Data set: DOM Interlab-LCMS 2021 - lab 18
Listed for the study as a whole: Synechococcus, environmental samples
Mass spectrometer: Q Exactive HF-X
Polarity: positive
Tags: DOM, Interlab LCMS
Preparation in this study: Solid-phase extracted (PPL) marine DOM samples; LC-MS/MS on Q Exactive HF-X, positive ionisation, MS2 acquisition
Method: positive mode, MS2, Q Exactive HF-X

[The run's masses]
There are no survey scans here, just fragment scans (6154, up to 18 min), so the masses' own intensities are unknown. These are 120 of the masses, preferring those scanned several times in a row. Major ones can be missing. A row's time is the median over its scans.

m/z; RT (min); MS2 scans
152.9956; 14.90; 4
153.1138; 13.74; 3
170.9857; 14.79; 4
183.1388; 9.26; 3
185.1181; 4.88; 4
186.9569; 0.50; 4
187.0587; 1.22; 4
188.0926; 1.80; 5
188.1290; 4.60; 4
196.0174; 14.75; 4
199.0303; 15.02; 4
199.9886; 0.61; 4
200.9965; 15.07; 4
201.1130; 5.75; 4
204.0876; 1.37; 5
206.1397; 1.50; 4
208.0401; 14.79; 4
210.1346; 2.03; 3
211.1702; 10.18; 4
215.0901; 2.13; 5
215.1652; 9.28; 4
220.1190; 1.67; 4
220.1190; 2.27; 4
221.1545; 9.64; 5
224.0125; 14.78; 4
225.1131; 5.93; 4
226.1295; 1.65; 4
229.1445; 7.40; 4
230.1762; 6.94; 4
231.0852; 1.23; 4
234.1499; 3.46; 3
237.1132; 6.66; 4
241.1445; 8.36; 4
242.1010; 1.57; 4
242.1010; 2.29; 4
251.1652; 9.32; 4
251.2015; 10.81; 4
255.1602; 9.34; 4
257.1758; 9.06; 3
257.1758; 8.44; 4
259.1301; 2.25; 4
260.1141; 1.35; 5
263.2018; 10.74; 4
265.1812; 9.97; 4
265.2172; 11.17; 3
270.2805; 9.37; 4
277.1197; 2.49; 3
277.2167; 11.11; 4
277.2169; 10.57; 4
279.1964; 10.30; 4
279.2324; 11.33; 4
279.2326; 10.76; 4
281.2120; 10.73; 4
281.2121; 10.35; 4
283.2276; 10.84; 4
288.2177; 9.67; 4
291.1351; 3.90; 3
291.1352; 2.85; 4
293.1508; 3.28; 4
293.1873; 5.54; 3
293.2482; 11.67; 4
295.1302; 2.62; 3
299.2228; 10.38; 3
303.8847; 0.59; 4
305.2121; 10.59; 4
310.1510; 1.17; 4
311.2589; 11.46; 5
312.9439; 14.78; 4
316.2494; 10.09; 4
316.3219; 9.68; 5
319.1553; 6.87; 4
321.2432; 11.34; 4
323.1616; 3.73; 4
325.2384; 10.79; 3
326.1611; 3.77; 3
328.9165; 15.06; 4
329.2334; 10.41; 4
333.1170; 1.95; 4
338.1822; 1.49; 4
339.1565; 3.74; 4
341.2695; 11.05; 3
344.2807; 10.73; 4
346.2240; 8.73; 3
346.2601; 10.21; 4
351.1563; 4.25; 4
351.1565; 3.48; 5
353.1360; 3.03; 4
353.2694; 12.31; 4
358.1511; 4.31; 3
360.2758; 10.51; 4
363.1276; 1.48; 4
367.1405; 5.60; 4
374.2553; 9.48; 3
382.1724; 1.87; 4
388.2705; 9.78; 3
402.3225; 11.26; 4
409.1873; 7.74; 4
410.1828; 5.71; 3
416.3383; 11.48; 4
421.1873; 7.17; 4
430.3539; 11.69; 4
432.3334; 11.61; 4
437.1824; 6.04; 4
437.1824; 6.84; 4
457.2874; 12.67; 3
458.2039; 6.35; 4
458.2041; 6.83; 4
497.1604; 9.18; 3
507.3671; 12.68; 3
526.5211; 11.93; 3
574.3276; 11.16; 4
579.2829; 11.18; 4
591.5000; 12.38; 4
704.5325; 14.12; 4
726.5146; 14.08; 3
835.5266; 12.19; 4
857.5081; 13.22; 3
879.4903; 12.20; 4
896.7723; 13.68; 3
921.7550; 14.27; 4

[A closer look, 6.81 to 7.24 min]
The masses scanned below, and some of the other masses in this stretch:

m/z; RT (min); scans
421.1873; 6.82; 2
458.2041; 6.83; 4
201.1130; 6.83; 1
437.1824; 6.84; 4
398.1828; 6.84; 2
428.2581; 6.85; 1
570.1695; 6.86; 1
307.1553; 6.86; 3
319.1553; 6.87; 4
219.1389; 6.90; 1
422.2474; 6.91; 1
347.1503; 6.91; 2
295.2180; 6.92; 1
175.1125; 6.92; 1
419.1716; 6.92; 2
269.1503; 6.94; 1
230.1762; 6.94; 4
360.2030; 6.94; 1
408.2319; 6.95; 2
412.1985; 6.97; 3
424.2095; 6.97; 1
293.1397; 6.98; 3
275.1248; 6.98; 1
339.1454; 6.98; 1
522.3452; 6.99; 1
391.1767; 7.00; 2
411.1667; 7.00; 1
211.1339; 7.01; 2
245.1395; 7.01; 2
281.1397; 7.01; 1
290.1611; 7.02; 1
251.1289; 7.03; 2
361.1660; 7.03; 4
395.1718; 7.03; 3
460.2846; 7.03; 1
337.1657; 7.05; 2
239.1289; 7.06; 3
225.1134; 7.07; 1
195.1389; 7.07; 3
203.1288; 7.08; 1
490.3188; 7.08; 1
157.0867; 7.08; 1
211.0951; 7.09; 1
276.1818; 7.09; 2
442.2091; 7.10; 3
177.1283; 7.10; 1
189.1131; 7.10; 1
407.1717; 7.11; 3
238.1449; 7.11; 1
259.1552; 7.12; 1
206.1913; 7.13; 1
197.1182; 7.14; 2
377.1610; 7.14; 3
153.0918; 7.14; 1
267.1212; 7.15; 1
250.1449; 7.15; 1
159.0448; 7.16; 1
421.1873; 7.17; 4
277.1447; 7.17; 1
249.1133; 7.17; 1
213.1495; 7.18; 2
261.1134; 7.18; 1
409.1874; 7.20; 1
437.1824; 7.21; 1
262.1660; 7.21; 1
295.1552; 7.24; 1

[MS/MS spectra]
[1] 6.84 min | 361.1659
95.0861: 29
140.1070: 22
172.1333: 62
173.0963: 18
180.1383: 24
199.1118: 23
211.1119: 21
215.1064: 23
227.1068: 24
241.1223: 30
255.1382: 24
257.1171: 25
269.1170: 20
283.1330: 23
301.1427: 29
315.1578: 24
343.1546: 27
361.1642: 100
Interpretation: Likely formula C20H24O6 ([M+H]+, ion C20H25O6+). (p = 1.00).
Fragment ions: 95.0861 C7H11+ | 173.0963 C12H13O+ | 199.1118 C14H15O+ | 211.1119 C15H15O+ | 215.1064 C14H15O2+ | 227.1068 C15H15O2+ | 241.1223 C16H17O2+ | 255.1382 C17H19O2+ | 257.1171 C16H17O3+ | 269.1170 C17H17O3+ loss of C3H8O3 | 283.1330 C18H19O3+ loss of C2H6O3 | 301.1427 C18H21O4+ loss of C2H4O2 | 343.1546 C20H23O5+ loss of H2O | 361.1642 precursor
Ranked candidates for C20H24O6 [M+H]+: Triptolide, CC(C)C12OC1C1OC13C1(C)CCC4=C(COC4=O)C1CC1OC13C2O: 0.22 | COC(=O)C12C(=O)CCCC1CC(=O)C1=C2CCC2(C)C(=O)CCC12O: 0.04 | C=C1CC23CC1(O)CCC2C12CC4OC4C(C)(C(=O)O1)C2C3C(=O)OC: 0.04 | not listed: 0.70

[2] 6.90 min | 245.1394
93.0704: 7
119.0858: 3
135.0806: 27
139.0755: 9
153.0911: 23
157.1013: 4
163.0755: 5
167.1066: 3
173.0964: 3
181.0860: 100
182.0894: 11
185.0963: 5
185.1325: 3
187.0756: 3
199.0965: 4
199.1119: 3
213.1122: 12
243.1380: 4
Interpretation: Likely formula C12H20O5 ([M+H]+, ion C12H21O5+). (p = 0.95).
Fragment ions: 93.0704 C7H9+ | 135.0806 C9H11O+ | 139.0755 C8H11O2+ | 153.0911 C9H13O2+ loss of C3H8O3 | 163.0755 C10H11O2+ | 181.0860 C10H13O3+ | 199.0965 C10H15O4+ loss of C2H6O | 213.1122 C11H17O4+ loss of CH4O

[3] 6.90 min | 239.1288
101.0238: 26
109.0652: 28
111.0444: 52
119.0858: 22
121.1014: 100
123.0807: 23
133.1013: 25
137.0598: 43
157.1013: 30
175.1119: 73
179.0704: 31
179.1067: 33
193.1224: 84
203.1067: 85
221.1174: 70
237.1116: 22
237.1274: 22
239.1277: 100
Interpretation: Ion formula C13H19O4+; adduct and structure open. (p = 1.00).
Fragment ions: 101.0238 C4H5O3+ | 109.0652 C7H9O+ | 111.0444 C6H7O2+ | 119.0858 C9H11+ | 123.0807 C8H11O+ | 133.1013 C10H13+ | 137.0598 C8H9O2+ | 157.1013 C12H13+ | 175.1119 C12H15O+ loss of CH2O2 + H2O | 179.0704 C10H11O3+ loss of C3H8O | 179.1067 C11H15O2+ loss of C2H4O2 | 193.1224 C12H17O2+ loss of CH2O2 | 203.1067 C13H15O2+ loss of 2 H2O | 221.1174 C13H17O3+ loss of H2O | 239.1277 precursor

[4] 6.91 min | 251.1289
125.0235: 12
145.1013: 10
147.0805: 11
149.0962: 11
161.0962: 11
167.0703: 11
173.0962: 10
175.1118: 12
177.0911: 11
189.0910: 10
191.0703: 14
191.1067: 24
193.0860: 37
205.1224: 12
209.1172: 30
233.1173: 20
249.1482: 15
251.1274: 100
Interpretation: Likely formula C14H18O4 ([M+H]+, ion C14H19O4+). (p = 0.88).
Fragment ions: 125.0235 C6H5O3+ | 145.1013 C11H13+ | 147.0805 C10H11O+ | 149.0962 C10H13O+ | 161.0962 C11H13O+ loss of C3H6O3 | 167.0703 C9H11O3+ loss of C5H8O | 173.0962 C12H13O+ loss of C2H6O3 | 175.1118 C12H15O+ loss of C2H4O3 | 177.0911 C11H13O2+ loss of C3H6O2 | 189.0910 C12H13O2+ loss of C2H6O2 | 191.0703 C11H11O3+ loss of C3H8O | 191.1067 C12H15O2+ loss of C2H4O2 | 193.0860 C11H13O3+ loss of C3H6O | 205.1224 C13H17O2+ loss of CH2O2 | 209.1172 C12H17O3+ loss of C2H2O | 233.1173 C14H17O3+ loss of H2O | 251.1274 precursor

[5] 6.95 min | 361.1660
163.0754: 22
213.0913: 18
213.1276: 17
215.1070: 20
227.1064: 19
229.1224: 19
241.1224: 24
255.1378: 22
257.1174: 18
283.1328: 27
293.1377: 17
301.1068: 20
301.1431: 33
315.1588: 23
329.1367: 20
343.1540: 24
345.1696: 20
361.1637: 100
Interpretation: Ion formula C20H25O6+; adduct and structure open. (p = 1.00).
Fragment ions: 163.0754 C10H11O2+ | 213.0913 C14H13O2+ | 213.1276 C15H17O+ | 215.1070 C14H15O2+ | 227.1064 C15H15O2+ | 229.1224 C15H17O2+ | 241.1224 C16H17O2+ | 255.1378 C17H19O2+ | 257.1174 C16H17O3+ | 283.1328 C18H19O3+ loss of C2H6O3 | 293.1377 C16H21O5+ loss of C4H4O | 301.1068 C17H17O5+ loss of C3H8O | 301.1431 C18H21O4+ loss of C2H4O2 | 315.1588 C19H23O4+ loss of CH2O2 | 343.1540 C20H23O5+ loss of H2O | 361.1637 precursor

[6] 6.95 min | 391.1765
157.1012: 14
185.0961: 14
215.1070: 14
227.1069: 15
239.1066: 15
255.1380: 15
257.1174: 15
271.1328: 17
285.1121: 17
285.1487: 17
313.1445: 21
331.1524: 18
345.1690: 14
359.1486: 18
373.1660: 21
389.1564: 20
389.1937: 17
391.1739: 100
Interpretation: Likely formula C21H26O7 ([M+H]+, ion C21H27O7+). (p = 1.00).
Fragment ions: 157.1012 C12H13+ | 185.0961 C13H13O+ | 215.1070 C14H15O2+ | 227.1069 C15H15O2+ | 239.1066 C16H15O2+ | 255.1380 C17H19O2+ | 257.1174 C16H17O3+ | 271.1328 C17H19O3+ | 285.1121 C17H17O4+ | 285.1487 C18H21O3+ | 313.1445 C19H21O4+ loss of C2H6O3 | 345.1690 C20H25O5+ loss of CH2O2 | 359.1486 C20H23O6+ loss of CH4O | 373.1660 C21H25O6+ loss of H2O | 391.1739 precursor
Ranked candidates for C21H26O7 [M+H]+: Salvinorin B, COC(=O)C1CC(O)C(=O)C2C1(C)CCC1C(=O)OC(c3ccoc3)CC12C: 0.39 | COC1C(=O)C=C(C)C2CC3OC(=O)CC4C(C)C(=O)C5(O)OCC34C5C21C: 0.07 | not listed: 0.54

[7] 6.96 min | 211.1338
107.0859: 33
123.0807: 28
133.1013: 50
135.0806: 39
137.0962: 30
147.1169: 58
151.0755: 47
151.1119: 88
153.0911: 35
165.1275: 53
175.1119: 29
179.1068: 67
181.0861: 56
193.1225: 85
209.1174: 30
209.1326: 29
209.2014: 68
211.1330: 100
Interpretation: Likely formula C12H18O3 ([M+H]+, ion C12H19O3+). (p = 1.00).
Fragment ions: 107.0859 C8H11+ | 123.0807 C8H11O+ loss of C4H8O2 | 133.1013 C10H13+ loss of C2H6O3 | 135.0806 C9H11O+ loss of C3H8O2 | 137.0962 C9H13O+ loss of C3H6O2 | 147.1169 C11H15+ loss of CH2O2 + H2O | 151.0755 C9H11O2+ loss of C3H8O | 151.1119 C10H15O+ loss of C2H4O2 | 153.0911 C9H13O2+ loss of C3H6O | 165.1275 C11H17O+ loss of CH2O2 | 175.1119 C12H15O+ loss of 2 H2O | 179.1068 C11H15O2+ loss of CH4O | 181.0861 C10H13O3+ loss of C2H6 | 193.1225 C12H17O2+ loss of H2O | 211.1330 precursor
Ranked candidates for C12H18O3 [M+H]+: Jasmonic acid, CCC=CCC1C(=O)CCC1CC(=O)O: 0.10 | C=C1C2CCC(C=O)(C1(C)C)C2(O)OC: 0.03 | not listed: 0.87

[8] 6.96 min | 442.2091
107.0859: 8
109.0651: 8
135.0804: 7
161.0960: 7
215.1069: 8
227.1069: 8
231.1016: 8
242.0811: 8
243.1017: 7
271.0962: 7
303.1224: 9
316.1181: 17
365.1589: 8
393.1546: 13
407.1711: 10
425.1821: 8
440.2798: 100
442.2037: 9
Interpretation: Best ion formula, uncertain: C21H32NO9+. This scan alone may not settle the call.

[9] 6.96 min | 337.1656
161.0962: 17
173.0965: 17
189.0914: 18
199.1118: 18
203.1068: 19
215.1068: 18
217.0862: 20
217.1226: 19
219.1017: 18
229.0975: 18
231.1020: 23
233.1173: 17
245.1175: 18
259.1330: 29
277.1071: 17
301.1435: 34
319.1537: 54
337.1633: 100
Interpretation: Likely formula C18H24O6 ([M+H]+, ion C18H25O6+). (p = 0.92).
Fragment ions: 161.0962 C11H13O+ | 173.0965 C12H13O+ | 189.0914 C12H13O2+ | 199.1118 C14H15O+ | 203.1068 C13H15O2+ | 215.1068 C14H15O2+ | 217.0862 C13H13O3+ | 217.1226 C14H17O2+ | 219.1017 C13H15O3+ | 231.1020 C14H15O3+ | 233.1173 C14H17O3+ | 245.1175 C15H17O3+ loss of C3H8O3 | 259.1330 C16H19O3+ loss of C2H6O3 | 277.1071 C15H17O5+ loss of C3H8O | 301.1435 C18H21O4+ loss of 2 H2O | 319.1537 C18H23O5+ loss of H2O | 337.1633 precursor
Ranked candidates for C18H24O6 [M+H]+: CCCC1C2=C(CCC3=C(CC1CC)C(=O)OC3O)C(O)OC2=O: 0.04 | CC(O)C1OC(=O)CC2C3(C)CCCC4(C)C(=O)OC(C43)C3OC132 (in silico): 0.04 | COC1OC(=O)C=C2C3(C)CCCC(C)(C(C)=O)C3C(O)C3OC213: 0.03 | CCC1CC2=C(CCC3=C(C(=O)OC3O)C1CC(C)O)COC2=O (in silico): 0.03 | not listed: 0.86

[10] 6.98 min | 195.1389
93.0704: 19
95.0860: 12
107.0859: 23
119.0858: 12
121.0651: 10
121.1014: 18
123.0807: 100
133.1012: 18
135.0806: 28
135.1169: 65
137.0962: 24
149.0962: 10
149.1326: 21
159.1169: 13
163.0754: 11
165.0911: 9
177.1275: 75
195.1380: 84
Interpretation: Ion formula C12H19O2+; adduct and structure open. (p = 1.00).
Fragment ions: 93.0704 C7H9+ | 95.0860 C7H11+ | 107.0859 C8H11+ loss of C4H8O2 | 119.0858 C9H11+ loss of C3H8O2 | 121.0651 C8H9O+ loss of C4H10O | 123.0807 C8H11O+ loss of C4H8O | 133.1012 C10H13+ loss of C2H6O2 | 135.0806 C9H11O+ loss of C3H8O | 135.1169 C10H15+ loss of C2H4O2 | 137.0962 C9H13O+ loss of C3H6O | 149.0962 C10H13O+ loss of C2H6O | 149.1326 C11H17+ loss of CH2O2 | 159.1169 C12H15+ loss of 2 H2O | 165.0911 C10H13O2+ loss of C2H6 | 177.1275 C12H17O+ loss of H2O | 195.1380 precursor

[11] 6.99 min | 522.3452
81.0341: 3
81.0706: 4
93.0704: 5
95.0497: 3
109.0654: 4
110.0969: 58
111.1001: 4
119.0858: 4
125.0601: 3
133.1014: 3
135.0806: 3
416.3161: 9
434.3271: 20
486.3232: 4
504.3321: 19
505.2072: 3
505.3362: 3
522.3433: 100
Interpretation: Ion formula C29H48NO7+; adduct and structure open. (p = 0.99).
Fragment ions: 81.0341 C5H5O+ | 81.0706 C6H9+ | 93.0704 C7H9+ | 95.0497 C6H7O+ | 109.0654 C7H9O+ | 110.0969 C7H12N+ | 119.0858 C9H11+ | 125.0601 C7H9O2+ | 133.1014 C10H13+ | 135.0806 C9H11O+ | 416.3161 C26H42NO3+ | 434.3271 C26H44NO4+ loss of C3H4O3 | 486.3232 C29H44NO5+ loss of 2 H2O | 504.3321 C29H46NO6+ loss of H2O | 522.3433 precursor

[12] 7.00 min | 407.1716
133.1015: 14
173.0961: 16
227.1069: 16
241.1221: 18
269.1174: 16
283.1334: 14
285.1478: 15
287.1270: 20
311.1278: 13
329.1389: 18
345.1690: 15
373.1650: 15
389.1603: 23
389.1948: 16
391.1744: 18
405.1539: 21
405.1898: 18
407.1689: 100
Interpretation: Likely formula C21H26O8 ([M+H]+, ion C21H27O8+). (p = 0.94).
Fragment ions: 133.1015 C10H13+ | 173.0961 C12H13O+ | 227.1069 C15H15O2+ | 241.1221 C16H17O2+ | 269.1174 C17H17O3+ | 283.1334 C18H19O3+ | 285.1478 C18H21O3+ | 287.1270 C17H19O4+ | 311.1278 C19H19O4+ | 329.1389 C19H21O5+ loss of C2H6O3 | 345.1690 C20H25O5+ loss of CH2O3 | 389.1603 C21H25O7+ loss of H2O | 407.1689 precursor
Ranked candidates for C21H26O8 [M+H]+: Ailantinol A, COC(=O)C(C)C1CC(=O)OC2CC3C(C)=CC(=O)C(O)C3(C)C3C(=O)OCC213: 0.30 | not listed: 0.70

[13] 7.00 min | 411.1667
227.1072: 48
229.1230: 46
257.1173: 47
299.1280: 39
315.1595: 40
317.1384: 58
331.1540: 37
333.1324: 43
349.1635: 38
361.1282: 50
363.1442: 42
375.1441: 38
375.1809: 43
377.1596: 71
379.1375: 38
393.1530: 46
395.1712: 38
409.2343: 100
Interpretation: Best ion formula, uncertain: C20H27O9+. (p = 0.89).
Fragment ions: 227.1072 C15H15O2+ | 229.1230 C15H17O2+ | 257.1173 C16H17O3+ | 299.1280 C18H19O4+ | 315.1595 C19H23O4+ loss of CH4O5 | 317.1384 C18H21O5+ loss of C2H6O4 | 331.1540 C19H23O5+ loss of CH4O4 | 333.1324 C18H21O6+ loss of C2H6O3 | 349.1635 C19H25O6+ loss of CH2O3 | 361.1282 C19H21O7+ | 363.1442 C19H23O7+ loss of CH4O2 | 375.1441 C20H23O7+ loss of 2 H2O | 379.1375 C19H23O8+ loss of CH4O | 393.1530 C20H25O8+ loss of H2O

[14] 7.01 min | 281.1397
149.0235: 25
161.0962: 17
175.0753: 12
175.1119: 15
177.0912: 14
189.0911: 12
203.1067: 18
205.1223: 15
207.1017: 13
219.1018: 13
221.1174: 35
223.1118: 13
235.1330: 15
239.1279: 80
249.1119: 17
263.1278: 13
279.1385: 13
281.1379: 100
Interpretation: Likely formula C15H20O5 ([M+H]+, ion C15H21O5+). (p = 0.90).
Fragment ions: 149.0235 C8H5O3+ | 161.0962 C11H13O+ | 175.0753 C11H11O2+ | 175.1119 C12H15O+ | 177.0912 C11H13O2+ | 189.0911 C12H13O2+ loss of C3H8O3 | 203.1067 C13H15O2+ loss of C2H6O3 | 205.1223 C13H17O2+ loss of C2H4O3 | 207.1017 C12H15O3+ loss of C3H6O2 | 219.1018 C13H15O3+ loss of C2H6O2 | 221.1174 C13H17O3+ loss of C2H4O2 | 235.1330 C14H19O3+ loss of CH2O2 | 239.1279 C13H19O4+ loss of C2H2O | 249.1119 C14H17O4+ loss of CH4O | 263.1278 C15H19O4+ loss of H2O | 281.1379 precursor

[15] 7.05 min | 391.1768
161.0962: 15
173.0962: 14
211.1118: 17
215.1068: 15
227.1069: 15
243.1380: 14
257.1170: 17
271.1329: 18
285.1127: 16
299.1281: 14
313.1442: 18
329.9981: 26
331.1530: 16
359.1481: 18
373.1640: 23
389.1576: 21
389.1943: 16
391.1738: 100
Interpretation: Likely formula C21H26O7 ([M+H]+, ion C21H27O7+). (p = 1.00).
Fragment ions: 161.0962 C11H13O+ | 173.0962 C12H13O+ | 211.1118 C15H15O+ | 215.1068 C14H15O2+ | 227.1069 C15H15O2+ | 243.1380 C16H19O2+ | 257.1170 C16H17O3+ | 271.1329 C17H19O3+ | 285.1127 C17H17O4+ | 299.1281 C18H19O4+ loss of C3H8O3 | 313.1442 C19H21O4+ loss of C2H6O3 | 331.1530 C19H23O5+ loss of C2H4O2 | 359.1481 C20H23O6+ loss of CH4O | 373.1640 C21H25O6+ loss of H2O | 391.1738 precursor
Ranked candidates for C21H26O7 [M+H]+: Salvinorin B, COC(=O)C1CC(O)C(=O)C2C1(C)CCC1C(=O)OC(c3ccoc3)CC12C: 0.22 | not listed: 0.78

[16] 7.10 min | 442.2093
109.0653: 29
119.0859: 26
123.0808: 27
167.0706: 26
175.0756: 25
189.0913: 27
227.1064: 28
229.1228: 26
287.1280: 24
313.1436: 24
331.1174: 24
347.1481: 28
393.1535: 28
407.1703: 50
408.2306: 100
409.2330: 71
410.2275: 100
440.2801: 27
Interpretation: Best ion formula, uncertain: C21H32NO9+. This scan alone may not settle the call. (p = 0.73).
Fragment ions: 109.0653 C7H9O+ | 119.0859 C9H11+ | 123.0808 C8H11O+ | 167.0706 C9H11O3+ | 175.0756 C11H11O2+ | 189.0913 C12H13O2+ | 227.1064 C15H15O2+ | 229.1228 C15H17O2+ | 313.1436 C19H21O4+ | 331.1174 C18H19O6+ | 347.1481 C19H23O6+ | 393.1535 C20H25O8+ | 407.1703 C21H27O8+ loss of H2O + NH3

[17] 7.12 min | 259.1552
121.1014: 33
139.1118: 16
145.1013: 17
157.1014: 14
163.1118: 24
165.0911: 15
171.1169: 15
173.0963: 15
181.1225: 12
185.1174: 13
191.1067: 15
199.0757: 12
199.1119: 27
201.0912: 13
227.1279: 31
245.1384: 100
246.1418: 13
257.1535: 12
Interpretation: Likely formula C13H22O5 ([M+H]+, ion C13H23O5+). (p = 0.88).
Fragment ions: 139.1118 C9H15O+ | 145.1013 C11H13+ | 157.1014 C12H13+ | 163.1118 C11H15O+ | 165.0911 C10H13O2+ | 173.0963 C12H13O+ | 181.1225 C11H17O2+ loss of C2H6O3 | 185.1174 C10H17O3+ loss of C3H6O2 | 191.1067 C12H15O2+ | 227.1279 C12H19O4+ loss of CH4O | 245.1384 C12H21O5+ loss of CH2

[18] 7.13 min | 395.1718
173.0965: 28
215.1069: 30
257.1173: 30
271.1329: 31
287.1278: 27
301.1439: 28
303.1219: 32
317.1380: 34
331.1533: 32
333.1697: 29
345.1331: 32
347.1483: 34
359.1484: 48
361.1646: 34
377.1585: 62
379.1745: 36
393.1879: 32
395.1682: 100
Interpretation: Ion formula C20H27O8+; adduct and structure open. (p = 0.98).
Fragment ions: 173.0965 C12H13O+ | 215.1069 C14H15O2+ | 257.1173 C16H17O3+ | 271.1329 C17H19O3+ | 287.1278 C17H19O4+ | 301.1439 C18H21O4+ loss of C2H6O4 | 303.1219 C17H19O5+ loss of C3H8O3 | 317.1380 C18H21O5+ loss of C2H6O3 | 331.1533 C19H23O5+ loss of CH2O2 + H2O | 333.1697 C19H25O5+ loss of CH2O3 | 345.1331 C19H21O6+ | 347.1483 C19H23O6+ loss of CH4O2 | 359.1484 C20H23O6+ loss of 2 H2O | 377.1585 C20H25O7+ loss of H2O | 395.1682 precursor

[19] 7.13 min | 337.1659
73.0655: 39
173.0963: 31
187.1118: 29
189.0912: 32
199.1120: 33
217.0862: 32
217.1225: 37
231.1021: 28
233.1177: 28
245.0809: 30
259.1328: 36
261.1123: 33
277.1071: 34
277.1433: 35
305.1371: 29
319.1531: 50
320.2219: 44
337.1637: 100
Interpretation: Likely formula C18H24O6 ([M+H]+, ion C18H25O6+). (p = 0.93).
Fragment ions: 73.0655 C4H9O+ | 173.0963 C12H13O+ | 187.1118 C13H15O+ | 189.0912 C12H13O2+ | 199.1120 C14H15O+ | 217.0862 C13H13O3+ | 217.1225 C14H17O2+ | 231.1021 C14H15O3+ | 233.1177 C14H17O3+ | 259.1328 C16H19O3+ loss of C2H6O3 | 261.1123 C15H17O4+ loss of C3H8O2 | 277.1071 C15H17O5+ loss of C3H8O | 277.1433 C16H21O4+ loss of C2H4O2 | 319.1531 C18H23O5+ loss of H2O | 337.1637 precursor
Ranked candidates for C18H24O6 [M+H]+: COC12C=C3C4OC4C(OC(C)=O)C(C)C3(C)CC13OC3(C)CO2: 0.06 | 6-acetoxy-2-methoxy-4-oxopseudoguai-11(13)-en-12,8-olide, C=C1C(=O)OC2CC(C)C3C(OC)CC(=O)C3(C)C(OC(C)=O)C12: 0.04 | not listed: 0.90

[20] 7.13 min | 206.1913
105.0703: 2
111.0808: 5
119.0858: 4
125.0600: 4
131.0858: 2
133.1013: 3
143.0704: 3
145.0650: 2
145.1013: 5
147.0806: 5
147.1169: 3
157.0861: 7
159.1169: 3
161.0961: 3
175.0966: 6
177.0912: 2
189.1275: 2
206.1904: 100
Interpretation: Best ion formula, uncertain: C14H24N+.

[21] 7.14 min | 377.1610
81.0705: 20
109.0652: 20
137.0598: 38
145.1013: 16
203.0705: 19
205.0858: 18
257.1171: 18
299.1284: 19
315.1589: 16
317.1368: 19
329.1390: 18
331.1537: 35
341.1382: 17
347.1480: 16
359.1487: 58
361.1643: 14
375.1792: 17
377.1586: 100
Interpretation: Ion formula C20H25O7+; adduct and structure open. (p = 1.00).
Fragment ions: 81.0705 C6H9+ | 109.0652 C7H9O+ | 137.0598 C8H9O2+ | 145.1013 C11H13+ | 203.0705 C12H11O3+ | 205.0858 C12H13O3+ | 257.1171 C16H17O3+ | 299.1284 C18H19O4+ loss of C2H6O3 | 315.1589 C19H23O4+ loss of CH2O3 | 329.1390 C19H21O5+ loss of CH4O2 | 331.1537 C19H23O5+ loss of CH2O2 | 341.1382 C20H21O5+ loss of 2 H2O | 347.1480 C19H23O6+ loss of CH2O | 359.1487 C20H23O6+ loss of H2O | 377.1586 precursor

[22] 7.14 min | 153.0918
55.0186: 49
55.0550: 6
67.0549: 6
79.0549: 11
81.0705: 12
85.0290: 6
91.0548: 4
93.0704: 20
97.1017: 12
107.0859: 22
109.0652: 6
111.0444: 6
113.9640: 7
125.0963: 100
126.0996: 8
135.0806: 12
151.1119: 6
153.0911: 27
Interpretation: Ion formula C9H13O2+; adduct and structure open. (p = 1.00).
Fragment ions: 55.0186 C3H3O+ loss of C6H10O | 55.0550 C4H7+ loss of C5H6O2 | 67.0549 C5H7+ loss of C4H6O2 | 79.0549 C6H7+ loss of C3H6O2 | 81.0705 C6H9+ loss of C3H4O2 | 85.0290 C4H5O2+ loss of C5H8 | 91.0548 C7H7+ loss of C2H6O2 | 93.0704 C7H9+ loss of C2H4O2 | 97.1017 C7H13+ loss of C2O2 | 107.0859 C8H11+ loss of CH2O2 | 109.0652 C7H9O+ loss of C2H4O | 111.0444 C6H7O2+ loss of C3H6 | 125.0963 C8H13O+ loss of CO | 135.0806 C9H11O+ loss of H2O | 153.0911 precursor

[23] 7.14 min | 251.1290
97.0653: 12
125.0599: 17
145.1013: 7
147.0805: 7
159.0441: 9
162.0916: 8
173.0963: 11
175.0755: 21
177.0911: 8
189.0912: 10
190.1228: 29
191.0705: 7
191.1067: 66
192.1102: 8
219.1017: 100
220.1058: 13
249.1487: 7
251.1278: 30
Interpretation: Likely formula C14H18O4 ([M+H]+, ion C14H19O4+). (p = 0.97).
Fragment ions: 97.0653 C6H9O+ | 125.0599 C7H9O2+ | 145.1013 C11H13+ | 147.0805 C10H11O+ | 173.0963 C12H13O+ loss of C2H6O3 | 175.0755 C11H11O2+ loss of C3H8O2 | 177.0911 C11H13O2+ loss of C3H6O2 | 189.0912 C12H13O2+ loss of C2H6O2 | 191.0705 C11H11O3+ loss of C3H8O | 191.1067 C12H15O2+ loss of C2H4O2 | 219.1017 C13H15O3+ loss of CH4O | 251.1278 precursor

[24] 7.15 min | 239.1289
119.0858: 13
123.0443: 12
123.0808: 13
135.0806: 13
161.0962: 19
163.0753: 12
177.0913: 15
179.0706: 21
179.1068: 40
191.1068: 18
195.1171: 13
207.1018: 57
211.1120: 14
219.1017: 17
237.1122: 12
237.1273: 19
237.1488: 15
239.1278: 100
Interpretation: Likely formula C13H18O4 ([M+H]+, ion C13H19O4+). (p = 0.94).
Fragment ions: 119.0858 C9H11+ | 123.0443 C7H7O2+ | 123.0808 C8H11O+ | 135.0806 C9H11O+ | 161.0962 C11H13O+ loss of C2H6O3 | 163.0753 C10H11O2+ loss of C3H8O2 | 177.0913 C11H13O2+ loss of C2H6O2 | 179.0706 C10H11O3+ loss of C3H8O | 179.1068 C11H15O2+ loss of C2H4O2 | 191.1068 C12H15O2+ loss of CH4O2 | 207.1018 C12H15O3+ loss of CH4O | 239.1278 precursor

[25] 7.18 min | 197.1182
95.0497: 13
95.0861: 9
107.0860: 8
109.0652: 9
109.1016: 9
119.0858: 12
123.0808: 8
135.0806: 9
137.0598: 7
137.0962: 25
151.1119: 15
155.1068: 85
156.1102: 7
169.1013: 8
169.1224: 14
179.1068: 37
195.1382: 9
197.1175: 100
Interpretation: Ion formula C11H17O3+; adduct and structure open. (p = 1.00).
Fragment ions: 95.0497 C6H7O+ | 95.0861 C7H11+ | 107.0860 C8H11+ loss of C3H6O3 | 109.0652 C7H9O+ loss of C4H8O2 | 109.1016 C8H13+ loss of C3H4O3 | 119.0858 C9H11+ loss of C2H6O3 | 123.0808 C8H11O+ loss of C3H6O2 | 135.0806 C9H11O+ loss of C2H6O2 | 137.0598 C8H9O2+ loss of C3H8O | 137.0962 C9H13O+ loss of C2H4O2 | 151.1119 C10H15O+ loss of CH2O2 | 155.1068 C9H15O2+ loss of C2H2O | 169.1224 C10H17O2+ loss of CO | 179.1068 C11H15O2+ loss of H2O | 197.1175 precursor

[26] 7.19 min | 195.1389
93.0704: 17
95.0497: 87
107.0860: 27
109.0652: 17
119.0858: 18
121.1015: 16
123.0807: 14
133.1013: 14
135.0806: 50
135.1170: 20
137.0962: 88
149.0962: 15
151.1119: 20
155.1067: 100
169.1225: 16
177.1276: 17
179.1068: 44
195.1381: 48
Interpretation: Ion formula C12H19O2+; adduct and structure open. (p = 1.00).
Fragment ions: 93.0704 C7H9+ | 95.0497 C6H7O+ | 107.0860 C8H11+ loss of C4H8O2 | 109.0652 C7H9O+ loss of C5H10O | 119.0858 C9H11+ loss of C3H8O2 | 123.0807 C8H11O+ loss of C4H8O | 133.1013 C10H13+ loss of C2H6O2 | 135.0806 C9H11O+ loss of C3H8O | 135.1170 C10H15+ loss of C2H4O2 | 137.0962 C9H13O+ loss of C3H6O | 149.0962 C10H13O+ loss of C2H6O | 151.1119 C10H15O+ loss of C2H4O | 155.1067 C9H15O2+ loss of C3H4 | 169.1225 C10H17O2+ loss of C2H2 | 177.1276 C12H17O+ loss of H2O | 179.1068 C11H15O2+ loss of CH4 | 195.1381 precursor

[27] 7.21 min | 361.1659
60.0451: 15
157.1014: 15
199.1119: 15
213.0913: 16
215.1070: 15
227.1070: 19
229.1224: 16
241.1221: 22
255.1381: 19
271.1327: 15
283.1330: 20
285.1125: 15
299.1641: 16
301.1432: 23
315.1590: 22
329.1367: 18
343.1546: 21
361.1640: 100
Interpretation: Likely formula C20H24O6 ([M+H]+, ion C20H25O6+). (p = 1.00).
Fragment ions: 157.1014 C12H13+ | 199.1119 C14H15O+ | 213.0913 C14H13O2+ | 215.1070 C14H15O2+ | 227.1070 C15H15O2+ | 229.1224 C15H17O2+ | 241.1221 C16H17O2+ | 255.1381 C17H19O2+ | 271.1327 C17H19O3+ loss of C3H6O3 | 283.1330 C18H19O3+ loss of C2H6O3 | 285.1125 C17H17O4+ loss of C3H8O2 | 299.1641 C19H23O3+ loss of CH2O3 | 301.1432 C18H21O4+ loss of C2H4O2 | 315.1590 C19H23O4+ loss of CH2O2 | 343.1546 C20H23O5+ loss of H2O | 361.1640 precursor
Ranked candidates for C20H24O6 [M+H]+: Triptolide, CC(C)C12OC1C1OC13C1(C)CCC4=C(COC4=O)C1CC1OC13C2O: 0.14 | not listed: 0.86

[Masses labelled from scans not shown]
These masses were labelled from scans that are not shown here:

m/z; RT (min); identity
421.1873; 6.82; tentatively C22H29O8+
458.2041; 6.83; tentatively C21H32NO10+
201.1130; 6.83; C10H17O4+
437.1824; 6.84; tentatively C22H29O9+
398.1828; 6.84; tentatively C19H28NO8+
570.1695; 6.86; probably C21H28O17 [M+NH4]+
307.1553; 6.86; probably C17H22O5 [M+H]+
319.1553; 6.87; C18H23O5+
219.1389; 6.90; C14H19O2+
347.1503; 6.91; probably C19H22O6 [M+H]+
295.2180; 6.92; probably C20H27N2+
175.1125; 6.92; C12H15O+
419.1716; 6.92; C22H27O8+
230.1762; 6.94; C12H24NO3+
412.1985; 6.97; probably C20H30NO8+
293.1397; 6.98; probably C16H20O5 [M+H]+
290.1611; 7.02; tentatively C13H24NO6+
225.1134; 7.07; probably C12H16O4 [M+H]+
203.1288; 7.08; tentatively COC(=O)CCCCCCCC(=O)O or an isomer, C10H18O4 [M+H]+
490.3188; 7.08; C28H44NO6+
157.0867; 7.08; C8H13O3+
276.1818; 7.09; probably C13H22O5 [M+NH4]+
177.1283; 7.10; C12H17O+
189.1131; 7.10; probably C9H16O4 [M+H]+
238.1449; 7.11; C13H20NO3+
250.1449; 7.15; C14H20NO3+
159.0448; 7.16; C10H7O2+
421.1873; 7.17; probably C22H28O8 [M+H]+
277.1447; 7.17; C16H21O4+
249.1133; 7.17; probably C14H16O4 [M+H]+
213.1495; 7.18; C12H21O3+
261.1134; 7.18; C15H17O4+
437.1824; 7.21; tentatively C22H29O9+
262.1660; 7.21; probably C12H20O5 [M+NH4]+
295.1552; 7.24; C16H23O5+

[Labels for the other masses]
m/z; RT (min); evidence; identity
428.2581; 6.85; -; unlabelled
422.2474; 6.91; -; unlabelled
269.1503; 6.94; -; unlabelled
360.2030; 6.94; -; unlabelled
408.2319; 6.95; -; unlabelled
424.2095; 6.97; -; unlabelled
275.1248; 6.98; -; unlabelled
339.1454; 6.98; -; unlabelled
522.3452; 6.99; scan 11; C29H48NO7+
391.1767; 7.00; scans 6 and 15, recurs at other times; probably C21H26O7 [M+H]+ (perhaps background, or a peak's tail)
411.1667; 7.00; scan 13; tentatively C20H27O9+
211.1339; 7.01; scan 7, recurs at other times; probably C12H18O3 [M+H]+ (perhaps background, or a peak's tail)
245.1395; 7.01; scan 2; probably C12H20O5 [M+H]+
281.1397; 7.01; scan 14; probably C15H20O5 [M+H]+
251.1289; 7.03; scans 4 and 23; probably C14H18O4 [M+H]+
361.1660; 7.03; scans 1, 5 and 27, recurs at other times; probably C20H24O6 [M+H]+ (perhaps background, or a peak's tail)
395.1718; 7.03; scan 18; C20H27O8+
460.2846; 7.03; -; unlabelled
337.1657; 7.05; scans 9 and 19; probably C18H24O6 [M+H]+
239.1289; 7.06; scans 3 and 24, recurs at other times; probably C13H18O4 [M+H]+ (perhaps background, or a peak's tail)
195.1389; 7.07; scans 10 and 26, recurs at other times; C12H19O2+ (perhaps background, or a peak's tail)
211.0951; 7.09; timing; probably [M+Na]+ of the molecule that gives 189.1131 (C9H16O4)
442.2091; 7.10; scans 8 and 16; tentatively C21H32NO9+
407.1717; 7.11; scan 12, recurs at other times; probably C21H26O8 [M+H]+ (perhaps background, or a peak's tail)
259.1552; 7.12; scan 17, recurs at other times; probably C13H22O5 [M+H]+ (perhaps background, or a peak's tail)
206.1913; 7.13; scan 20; tentatively C14H24N+
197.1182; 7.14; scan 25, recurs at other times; C11H17O3+ (perhaps background, or a peak's tail)
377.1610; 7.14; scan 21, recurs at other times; C20H25O7+ (perhaps background, or a peak's tail)
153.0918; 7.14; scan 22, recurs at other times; C9H13O2+ (perhaps background, or a peak's tail)
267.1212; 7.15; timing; probably [M+Na]+ of the molecule that gives 262.1660 (C12H20O5)
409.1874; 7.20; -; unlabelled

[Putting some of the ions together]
- At 7.10 min, 2 masses probably come from one molecule, C9H16O4: 189.1131 [M+H]+ and 211.0951 [M+Na]+.
- At 7.21 min, 2 masses probably come from one molecule, C12H20O5: 262.1660 [M+NH4]+ and 267.1212 [M+Na]+.